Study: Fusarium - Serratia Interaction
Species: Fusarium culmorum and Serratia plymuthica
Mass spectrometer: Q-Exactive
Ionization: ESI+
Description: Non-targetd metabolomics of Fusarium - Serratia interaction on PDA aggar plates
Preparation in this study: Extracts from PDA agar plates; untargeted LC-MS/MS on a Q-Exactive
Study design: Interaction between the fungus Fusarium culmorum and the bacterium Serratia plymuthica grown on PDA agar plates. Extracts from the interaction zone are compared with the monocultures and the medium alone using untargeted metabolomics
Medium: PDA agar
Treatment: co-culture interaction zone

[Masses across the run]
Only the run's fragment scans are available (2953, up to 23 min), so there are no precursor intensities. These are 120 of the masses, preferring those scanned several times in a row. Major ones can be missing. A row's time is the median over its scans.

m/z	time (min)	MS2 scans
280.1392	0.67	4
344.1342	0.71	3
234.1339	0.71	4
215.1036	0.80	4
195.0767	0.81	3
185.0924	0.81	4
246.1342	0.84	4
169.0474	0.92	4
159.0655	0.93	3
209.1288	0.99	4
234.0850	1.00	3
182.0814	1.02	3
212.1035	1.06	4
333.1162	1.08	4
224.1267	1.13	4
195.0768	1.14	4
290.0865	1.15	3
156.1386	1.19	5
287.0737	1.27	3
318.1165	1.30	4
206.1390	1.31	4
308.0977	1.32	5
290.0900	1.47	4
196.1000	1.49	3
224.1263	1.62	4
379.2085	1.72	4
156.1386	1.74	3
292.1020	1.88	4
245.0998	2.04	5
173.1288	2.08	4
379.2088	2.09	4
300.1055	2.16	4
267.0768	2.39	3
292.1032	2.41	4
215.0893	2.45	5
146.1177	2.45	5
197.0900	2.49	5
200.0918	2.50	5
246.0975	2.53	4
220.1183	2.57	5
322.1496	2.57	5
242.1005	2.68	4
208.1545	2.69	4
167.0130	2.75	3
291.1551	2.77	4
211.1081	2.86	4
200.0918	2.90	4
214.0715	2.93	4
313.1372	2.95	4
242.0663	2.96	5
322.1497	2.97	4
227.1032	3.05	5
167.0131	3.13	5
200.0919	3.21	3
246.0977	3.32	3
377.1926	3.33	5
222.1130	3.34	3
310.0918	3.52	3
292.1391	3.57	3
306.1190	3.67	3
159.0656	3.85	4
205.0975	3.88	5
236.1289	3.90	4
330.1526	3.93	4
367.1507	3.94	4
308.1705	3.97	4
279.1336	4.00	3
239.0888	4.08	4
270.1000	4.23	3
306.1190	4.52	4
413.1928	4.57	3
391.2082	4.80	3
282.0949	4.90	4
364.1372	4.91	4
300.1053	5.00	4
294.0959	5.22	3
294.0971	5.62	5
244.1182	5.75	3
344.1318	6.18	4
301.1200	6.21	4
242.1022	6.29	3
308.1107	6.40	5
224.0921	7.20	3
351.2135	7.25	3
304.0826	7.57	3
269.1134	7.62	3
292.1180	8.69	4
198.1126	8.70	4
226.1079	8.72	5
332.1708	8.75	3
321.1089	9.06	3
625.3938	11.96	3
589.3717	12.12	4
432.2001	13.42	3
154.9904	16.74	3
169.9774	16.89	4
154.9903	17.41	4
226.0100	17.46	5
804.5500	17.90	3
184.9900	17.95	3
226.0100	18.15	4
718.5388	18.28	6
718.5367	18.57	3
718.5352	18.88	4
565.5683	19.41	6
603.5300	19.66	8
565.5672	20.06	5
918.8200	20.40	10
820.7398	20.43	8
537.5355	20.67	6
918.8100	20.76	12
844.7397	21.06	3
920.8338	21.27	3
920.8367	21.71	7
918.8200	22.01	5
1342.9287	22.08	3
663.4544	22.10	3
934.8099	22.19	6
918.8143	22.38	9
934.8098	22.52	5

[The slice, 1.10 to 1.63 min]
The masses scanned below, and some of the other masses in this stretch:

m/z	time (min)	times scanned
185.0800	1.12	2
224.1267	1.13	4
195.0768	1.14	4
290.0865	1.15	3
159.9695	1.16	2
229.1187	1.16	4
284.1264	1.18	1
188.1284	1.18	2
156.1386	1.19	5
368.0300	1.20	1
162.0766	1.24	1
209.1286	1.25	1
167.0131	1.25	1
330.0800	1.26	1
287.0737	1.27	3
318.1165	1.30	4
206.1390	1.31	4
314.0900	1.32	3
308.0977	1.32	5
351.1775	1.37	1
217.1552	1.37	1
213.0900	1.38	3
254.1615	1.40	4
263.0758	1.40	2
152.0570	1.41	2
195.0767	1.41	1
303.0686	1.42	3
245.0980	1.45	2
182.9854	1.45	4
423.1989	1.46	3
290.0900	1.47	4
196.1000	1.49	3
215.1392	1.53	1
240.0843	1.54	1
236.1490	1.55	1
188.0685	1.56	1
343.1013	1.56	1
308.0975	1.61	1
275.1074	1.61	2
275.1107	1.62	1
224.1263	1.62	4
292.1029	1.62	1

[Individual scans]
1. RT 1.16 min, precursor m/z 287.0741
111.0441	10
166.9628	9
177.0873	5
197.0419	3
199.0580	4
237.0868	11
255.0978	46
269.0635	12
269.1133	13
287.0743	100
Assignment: Ion C10H16NaO8+, likely [M+Na]+ of C10H16O8; structure open.

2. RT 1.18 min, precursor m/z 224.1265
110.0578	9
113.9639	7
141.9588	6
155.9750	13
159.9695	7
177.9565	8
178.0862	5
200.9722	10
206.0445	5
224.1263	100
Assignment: Tentative composition C10H19NNaO3+. Another ion of the same compound would help confirm this.

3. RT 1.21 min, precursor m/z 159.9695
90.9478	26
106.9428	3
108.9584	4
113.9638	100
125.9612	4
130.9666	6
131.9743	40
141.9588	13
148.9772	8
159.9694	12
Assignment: Reads as inorganic or metal-containing ion. (p = 0.80)

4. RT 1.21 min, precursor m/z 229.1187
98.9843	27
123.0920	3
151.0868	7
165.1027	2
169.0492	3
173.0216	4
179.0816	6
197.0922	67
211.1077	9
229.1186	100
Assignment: Ion C10H17N2O4+, likely [M+H]+ of C10H16N2O4; structure open. (p = 0.86).
Peak formulas, by exact mass:
123.0920 C7H11N2+
151.0868 C8H11N2O+ (loss of C2H6O3)
169.0492 C8H9O4+ (loss of C2H8N2)
179.0816 C9H11N2O2+
197.0922 C9H13N2O3+ (loss of CH4O)
211.1077 C10H15N2O3+ (loss of H2O)
229.1186 precursor

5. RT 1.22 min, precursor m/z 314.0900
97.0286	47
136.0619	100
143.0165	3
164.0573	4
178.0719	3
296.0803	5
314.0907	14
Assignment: Tentative composition C14H12N5O4+. (p = 0.65).
Peak formulas, by exact mass:
97.0286 C5H5O2+
136.0619 C5H6N5+
314.0907 precursor

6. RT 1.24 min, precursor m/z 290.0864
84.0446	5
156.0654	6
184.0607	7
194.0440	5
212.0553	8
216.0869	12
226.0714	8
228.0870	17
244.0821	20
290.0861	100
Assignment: Tentative composition C11H16NO8+. (p = 0.79).
Peak formulas, by exact mass:
84.0446 C4H6NO+
156.0654 C7H10NO3+
184.0607 C8H10NO4+
194.0440 C9H8NO4+
212.0553 C9H10NO5+ (loss of C2H6O3)
216.0869 C9H14NO5+ (loss of C2H2O3)
226.0714 C10H12NO5+ (loss of CH2O2 + H2O)
228.0870 C10H14NO5+ (loss of CH2O3)
244.0821 C10H14NO6+ (loss of CH2O2)
290.0861 precursor

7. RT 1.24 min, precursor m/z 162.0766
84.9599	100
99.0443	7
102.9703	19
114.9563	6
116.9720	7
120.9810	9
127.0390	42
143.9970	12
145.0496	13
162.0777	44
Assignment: Ion C6H12NO4+, likely [M+NH4]+ of C6H8O4; structure open. Some main peaks are unassigned, so the spectrum may be mixed.

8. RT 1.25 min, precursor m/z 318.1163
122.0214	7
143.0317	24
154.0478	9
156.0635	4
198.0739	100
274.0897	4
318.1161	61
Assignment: Ion C11H21NNaO8+, likely [M+Na]+ of C11H21NO8; structure open. (p = 0.99).
Peak formulas, by exact mass:
122.0214 C4H5NNaO2+
143.0317 C4H8NaO4+
154.0478 C5H9NNaO3+
156.0635 C5H11NNaO3+
198.0739 C7H13NNaO4+
274.0897 C9H17NNaO7+ (loss of C2H4O)
318.1161 precursor

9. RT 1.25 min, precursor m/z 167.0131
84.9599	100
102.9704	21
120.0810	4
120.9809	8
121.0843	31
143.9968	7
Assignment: Reads as inorganic or metal-containing ion. This scan alone may not settle the call. (p = 0.77)

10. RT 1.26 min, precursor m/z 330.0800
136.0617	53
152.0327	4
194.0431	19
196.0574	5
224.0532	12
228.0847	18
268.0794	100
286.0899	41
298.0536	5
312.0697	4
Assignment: Ion C11H17NNaO9+, likely [M+Na]+ of C11H17NO9; structure open. (p = 0.90).
Peak formulas, by exact mass:
194.0431 C7H9NNaO4+
196.0574 C7H11NNaO4+
224.0532 C8H11NNaO5+
228.0847 C8H15NNaO5+
268.0794 C10H15NNaO6+ (loss of CH2O3)
286.0899 C10H17NNaO7+ (loss of CO2)
298.0536 C10H13NNaO8+ (loss of CH4O)

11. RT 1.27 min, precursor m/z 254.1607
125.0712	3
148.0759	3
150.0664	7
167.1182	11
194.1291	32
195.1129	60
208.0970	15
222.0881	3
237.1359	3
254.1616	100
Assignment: [M+H]+ of C11H19N5O2; a weak lead is Verpacamide A, NC(N)=NCCCC1NC(=O)C2CCCN2C1=O or something close to it. (p = 0.57). Class: Carboxylic acids and derivatives.
Peak formulas, by exact mass:
125.0712 C6H9N2O+
148.0759 C9H10NO+
150.0664 C7H8N3O+
167.1182 C9H15N2O+ (loss of C2H5N3O)
194.1291 C10H16N3O+ (loss of CH4N2O)
195.1129 C10H15N2O2+ (loss of CH5N3)
237.1359 C11H17N4O2+ (loss of NH3)
254.1616 precursor

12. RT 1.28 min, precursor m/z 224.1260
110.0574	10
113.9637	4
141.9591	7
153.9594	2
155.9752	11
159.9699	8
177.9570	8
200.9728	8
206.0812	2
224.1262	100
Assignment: Ion formula C10H19NNaO3+; adduct and structure open. Another ion of the same compound would help confirm this.

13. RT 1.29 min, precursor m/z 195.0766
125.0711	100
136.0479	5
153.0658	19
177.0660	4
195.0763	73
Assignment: Ion formula C9H11N2O3+; adduct and structure open. (p = 0.98).
Peak formulas, by exact mass:
125.0711 C6H9N2O+ (loss of C3H2O2)
153.0658 C7H9N2O2+ (loss of C2H2O)
177.0660 C9H9N2O2+ (loss of H2O)
195.0763 precursor

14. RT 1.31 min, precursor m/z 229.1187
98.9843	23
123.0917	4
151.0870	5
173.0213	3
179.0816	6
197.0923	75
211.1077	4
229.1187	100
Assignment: Ion C10H17N2O4+, likely [M+H]+ of C10H16N2O4; structure open. (p = 0.86).
Peak formulas, by exact mass:
123.0917 C7H11N2+
151.0870 C8H11N2O+ (loss of C2H6O3)
179.0816 C9H11N2O2+
197.0923 C9H13N2O3+ (loss of CH4O)
211.1077 C10H15N2O3+ (loss of H2O)
229.1187 precursor

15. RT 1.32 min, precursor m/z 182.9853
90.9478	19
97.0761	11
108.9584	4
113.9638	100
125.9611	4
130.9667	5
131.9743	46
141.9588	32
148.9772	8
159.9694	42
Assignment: Reads as inorganic or metal-containing ion. (p = 0.80)

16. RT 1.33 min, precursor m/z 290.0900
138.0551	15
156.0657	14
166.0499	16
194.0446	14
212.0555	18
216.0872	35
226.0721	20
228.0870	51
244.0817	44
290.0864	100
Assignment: Formula: undetermined. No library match.

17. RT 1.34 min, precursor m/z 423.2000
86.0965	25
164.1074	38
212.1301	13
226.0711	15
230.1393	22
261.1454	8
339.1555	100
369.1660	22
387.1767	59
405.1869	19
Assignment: Ion C17H31N2O10+, likely [M+H]+ of C17H30N2O10; structure open. (p = 0.99). Class: Carboxylic acids and derivatives.
Ranked candidates for C17H30N2O10 [M+H]+:
0.14 CC(C)CC(NCC(=O)C(O)C(O)C(O)CO)C(=O)NC(CCC(=O)O)C(=O)O (in silico)
0.05 N-Fructosyl isoleucylglutamate, CCC(C)C(NCC1(O)OCC(O)C(O)C1O)C(=O)NC(CCC(=O)O)C(=O)O
0.03 CCC(C)C(NCC(=O)C(O)C(O)C(O)CO)C(=O)NC(CCC(=O)O)C(=O)O (in silico)
0.78 other
Peak formulas, by exact mass:
86.0965 C5H12N+
164.1074 C10H14NO+
212.1301 C14H16N2+•
226.0711 C10H12NO5+
230.1393 C11H20NO4+
261.1454 C11H21N2O5+
339.1555 C16H23N2O6+
369.1660 C17H25N2O7+ (loss of 3 H2O)
387.1767 C17H27N2O8+ (loss of 2 H2O)
405.1869 C17H29N2O9+ (loss of H2O)

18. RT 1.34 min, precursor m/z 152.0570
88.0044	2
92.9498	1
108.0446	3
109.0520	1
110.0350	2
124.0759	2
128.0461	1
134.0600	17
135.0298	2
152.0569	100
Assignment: Ion formula C5H6N5O+; adduct and structure open.

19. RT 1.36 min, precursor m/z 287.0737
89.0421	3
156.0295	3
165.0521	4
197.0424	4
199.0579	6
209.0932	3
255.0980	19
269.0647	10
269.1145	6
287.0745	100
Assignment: Ion C10H16NaO8+, likely [M+Na]+ of C10H16O8; structure open.

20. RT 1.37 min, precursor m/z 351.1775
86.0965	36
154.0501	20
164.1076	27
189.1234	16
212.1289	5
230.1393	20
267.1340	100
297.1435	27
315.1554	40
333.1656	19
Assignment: Ion C14H27N2O8+, likely [M+H]+ of C14H26N2O8; structure open. This scan alone may not settle the call. (p = 0.76).
Peak formulas, by exact mass:
86.0965 C5H12N+
154.0501 C7H8NO3+
164.1076 C10H14NO+
189.1234 C8H17N2O3+
212.1289 C11H18NO3+
230.1393 C11H20NO4+
267.1340 C13H19N2O4+
297.1435 C14H21N2O5+ (loss of 3 H2O)
315.1554 C14H23N2O6+ (loss of 2 H2O)
333.1656 C14H25N2O7+ (loss of H2O)

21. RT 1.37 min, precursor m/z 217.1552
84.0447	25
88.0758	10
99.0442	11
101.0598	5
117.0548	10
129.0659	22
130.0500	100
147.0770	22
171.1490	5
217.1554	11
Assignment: Ion C10H21N2O3+, likely [M+H]+ of C10H20N2O3; structure open. (p = 0.94). Class: Carboxylic acids and derivatives.
Peak formulas, by exact mass:
84.0447 C4H6NO+
88.0758 C4H10NO+
99.0442 C5H7O2+
101.0598 C5H9O2+
117.0548 C5H9O3+
129.0659 C5H9N2O2+ (loss of C5H12O)
130.0500 C5H8NO3+ (loss of C5H13N)
147.0770 C5H11N2O3+ (loss of C5H10)
171.1490 C9H19N2O+ (loss of CH2O2)
217.1554 precursor

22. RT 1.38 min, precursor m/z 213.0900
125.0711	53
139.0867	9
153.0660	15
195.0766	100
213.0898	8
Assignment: Tentative composition C9H13N2O4+. (p = 0.82).
Peak formulas, by exact mass:
125.0711 C6H9N2O+ (loss of C3H4O3)
139.0867 C7H11N2O+ (loss of C2H2O3)
153.0660 C7H9N2O2+ (loss of C2H4O2)
195.0766 C9H11N2O3+ (loss of H2O)

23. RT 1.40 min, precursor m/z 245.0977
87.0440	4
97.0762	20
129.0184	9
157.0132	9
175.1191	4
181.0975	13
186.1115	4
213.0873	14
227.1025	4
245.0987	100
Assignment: By mass alone: 87.0440 C4H7O2+. Formula: undetermined. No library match.

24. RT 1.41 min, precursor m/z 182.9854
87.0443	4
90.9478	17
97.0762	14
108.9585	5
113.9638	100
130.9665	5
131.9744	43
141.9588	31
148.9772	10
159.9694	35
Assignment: Reads as inorganic or metal-containing ion. (p = 0.80)

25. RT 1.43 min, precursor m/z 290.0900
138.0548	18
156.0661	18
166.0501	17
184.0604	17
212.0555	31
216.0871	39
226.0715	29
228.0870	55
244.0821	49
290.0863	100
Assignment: By mass alone: 156.0661 C7H10NO3+. Formula: undetermined. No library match.

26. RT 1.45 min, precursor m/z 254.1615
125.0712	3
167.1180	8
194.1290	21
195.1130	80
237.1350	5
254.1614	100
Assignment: [M+H]+ of C11H19N5O2; a weak lead is Verpacamide A, NC(N)=NCCCC1NC(=O)C2CCCN2C1=O or something close to it. (p = 0.60). Class: Carboxylic acids and derivatives.
Peak formulas, by exact mass:
167.1180 C9H15N2O+ (loss of C2H5N3O)
194.1290 C10H16N3O+ (loss of CH4N2O)
195.1130 C10H15N2O2+ (loss of CH5N3)
237.1350 C11H17N4O2+ (loss of NH3)
254.1614 precursor

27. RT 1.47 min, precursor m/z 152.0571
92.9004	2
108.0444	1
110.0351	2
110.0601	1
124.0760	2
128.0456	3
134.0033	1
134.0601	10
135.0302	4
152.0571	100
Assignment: Ion formula C5H6N5O+; adduct and structure open.

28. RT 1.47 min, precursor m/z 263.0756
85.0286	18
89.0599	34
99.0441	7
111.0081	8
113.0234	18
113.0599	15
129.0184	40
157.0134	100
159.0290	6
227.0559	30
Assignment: Ion formula C10H15O8+; adduct and structure open. (p = 0.94).
Peak formulas, by exact mass:
85.0286 C4H5O2+
89.0599 C4H9O2+
99.0441 C5H7O2+
111.0081 C5H3O3+
113.0234 C5H5O3+
113.0599 C6H9O2+
129.0184 C5H5O4+
157.0134 C6H5O5+
159.0290 C6H7O5+
227.0559 C10H11O6+ (loss of 2 H2O)

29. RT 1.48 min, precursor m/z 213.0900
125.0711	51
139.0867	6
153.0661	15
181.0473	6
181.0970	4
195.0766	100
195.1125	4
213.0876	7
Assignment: Tentative composition C9H13N2O4+. (p = 0.82).
Peak formulas, by exact mass:
125.0711 C6H9N2O+ (loss of C3H4O3)
139.0867 C7H11N2O+ (loss of C2H2O3)
153.0661 C7H9N2O2+ (loss of C2H4O2)
195.0766 C9H11N2O3+ (loss of H2O)
213.0876 precursor

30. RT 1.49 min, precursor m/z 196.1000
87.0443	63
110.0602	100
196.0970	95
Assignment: Ion C10H14NO3+, likely [M+H]+ of C10H13NO3; structure open. (p = 0.90).
Peak formulas, by exact mass:
87.0443 C4H7O2+
110.0602 C6H8NO+ (loss of C4H6O2)
196.0970 precursor

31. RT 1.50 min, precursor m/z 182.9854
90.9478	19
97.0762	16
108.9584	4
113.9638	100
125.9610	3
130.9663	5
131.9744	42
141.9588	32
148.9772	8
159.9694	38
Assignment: Reads as inorganic or metal-containing ion. (p = 0.80)

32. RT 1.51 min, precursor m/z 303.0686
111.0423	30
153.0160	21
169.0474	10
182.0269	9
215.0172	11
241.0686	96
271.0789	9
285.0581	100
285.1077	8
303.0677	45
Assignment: Ion C10H16NaO9+, likely [M+Na]+ of C10H16O9; structure open. (p = 0.98).
Peak formulas, by exact mass:
111.0423 C4H8NaO2+
153.0160 C5H6NaO4+
169.0474 C6H10NaO4+
215.0172 C6H8NaO7+ (loss of C4H8O2)
241.0686 C9H14NaO6+ (loss of CH2O3)
285.0581 C10H14NaO8+ (loss of H2O)
303.0677 precursor

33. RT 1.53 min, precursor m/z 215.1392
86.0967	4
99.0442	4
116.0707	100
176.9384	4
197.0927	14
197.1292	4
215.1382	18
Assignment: Ion C10H19N2O3+, likely [M+H]+ of C10H18N2O3; structure open. (p = 0.91). Class: Carboxylic acids and derivatives.
Peak formulas, by exact mass:
86.0967 C5H12N+
116.0707 C5H10NO2+ (loss of C5H9NO)
215.1382 precursor

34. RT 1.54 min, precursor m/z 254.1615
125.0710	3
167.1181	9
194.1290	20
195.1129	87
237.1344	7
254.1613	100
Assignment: [M+H]+ of C11H19N5O2; a weak lead is Verpacamide A, NC(N)=NCCCC1NC(=O)C2CCCN2C1=O or something close to it. (p = 0.60). Class: Carboxylic acids and derivatives.
Peak formulas, by exact mass:
167.1181 C9H15N2O+ (loss of C2H5N3O)
194.1290 C10H16N3O+ (loss of CH4N2O)
195.1129 C10H15N2O2+ (loss of CH5N3)
237.1344 C11H17N4O2+ (loss of NH3)
254.1613 precursor

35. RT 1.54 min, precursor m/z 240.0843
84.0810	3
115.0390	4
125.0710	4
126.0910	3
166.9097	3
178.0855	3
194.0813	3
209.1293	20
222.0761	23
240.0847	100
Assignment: Tentative composition C9H15NNaO5+. Possibly formed in the source.

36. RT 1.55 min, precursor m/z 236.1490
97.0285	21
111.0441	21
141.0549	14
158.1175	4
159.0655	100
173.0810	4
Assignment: Ion formula C10H22NO5+; adduct and structure open. (p = 0.94).
Peak formulas, by exact mass:
97.0285 C5H5O2+
111.0441 C6H7O2+
141.0549 C7H9O3+
159.0655 C7H11O4+
173.0810 C8H13O4+

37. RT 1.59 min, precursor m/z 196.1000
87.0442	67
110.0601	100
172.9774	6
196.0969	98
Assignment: Ion C10H14NO3+, likely [M+H]+ of C10H13NO3; structure open. (p = 0.90).
Peak formulas, by exact mass:
87.0442 C4H7O2+
110.0601 C6H8NO+ (loss of C4H6O2)
196.0969 precursor

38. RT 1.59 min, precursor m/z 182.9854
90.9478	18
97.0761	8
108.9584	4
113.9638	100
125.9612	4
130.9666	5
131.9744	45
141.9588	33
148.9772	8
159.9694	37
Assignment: Reads as inorganic or metal-containing ion. (p = 0.80)

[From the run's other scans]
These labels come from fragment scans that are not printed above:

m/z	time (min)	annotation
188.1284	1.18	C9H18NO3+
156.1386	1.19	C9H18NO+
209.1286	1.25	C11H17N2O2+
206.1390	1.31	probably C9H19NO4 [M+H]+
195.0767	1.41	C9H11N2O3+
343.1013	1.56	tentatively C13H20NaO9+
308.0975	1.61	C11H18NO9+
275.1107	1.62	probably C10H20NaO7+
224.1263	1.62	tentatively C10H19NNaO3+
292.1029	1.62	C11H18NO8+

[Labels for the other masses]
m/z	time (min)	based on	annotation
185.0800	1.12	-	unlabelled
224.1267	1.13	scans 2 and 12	tentatively C10H19NNaO3+
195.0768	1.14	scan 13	C9H11N2O3+
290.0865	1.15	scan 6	tentatively C11H16NO8+
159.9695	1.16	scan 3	probably an inorganic or metal-containing ion
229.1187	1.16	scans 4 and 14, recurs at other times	probably C10H16N2O4 [M+H]+ (perhaps background, or a peak's tail)
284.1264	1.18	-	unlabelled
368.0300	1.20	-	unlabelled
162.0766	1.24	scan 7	probably C6H8O4 [M+NH4]+ (the spectrum may be mixed)
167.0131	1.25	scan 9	probably an inorganic or metal-containing ion
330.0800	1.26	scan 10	probably C11H17NO9 [M+Na]+
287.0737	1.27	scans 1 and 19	probably C10H16O8 [M+Na]+
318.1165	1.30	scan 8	probably C11H21NO8 [M+Na]+
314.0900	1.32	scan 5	tentatively C14H12N5O4+
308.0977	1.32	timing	probably [M+H]+ of the molecule that gives 330.0800 (C11H17NO9)
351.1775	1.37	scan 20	probably C14H26N2O8 [M+H]+
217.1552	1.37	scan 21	probably C10H20N2O3 [M+H]+
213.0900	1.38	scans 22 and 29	tentatively C9H13N2O4+
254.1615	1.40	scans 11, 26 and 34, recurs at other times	tentatively Verpacamide A or an isomer, C11H19N5O2 [M+H]+ (perhaps background, or a peak's tail)
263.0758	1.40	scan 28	C10H15O8+
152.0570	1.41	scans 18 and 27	probably C5H6N5O+
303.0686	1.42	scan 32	probably C10H16O9 [M+Na]+
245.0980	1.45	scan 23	unlabelled
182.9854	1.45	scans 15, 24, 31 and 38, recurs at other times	probably an inorganic or metal-containing ion (perhaps background, or a peak's tail)
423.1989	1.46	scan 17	probably C17H30N2O10 [M+H]+
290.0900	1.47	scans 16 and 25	unlabelled
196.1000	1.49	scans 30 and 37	probably C10H13NO3 [M+H]+
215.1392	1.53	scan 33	probably C10H18N2O3 [M+H]+
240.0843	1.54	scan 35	tentatively C9H15NNaO5+
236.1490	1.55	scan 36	C10H22NO5+
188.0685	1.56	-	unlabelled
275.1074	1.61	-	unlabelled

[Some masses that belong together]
- At 1.26 min, 2 masses probably come from one molecule, C11H17NO9: 330.0800 [M+Na]+ and 308.0977 [M+H]+.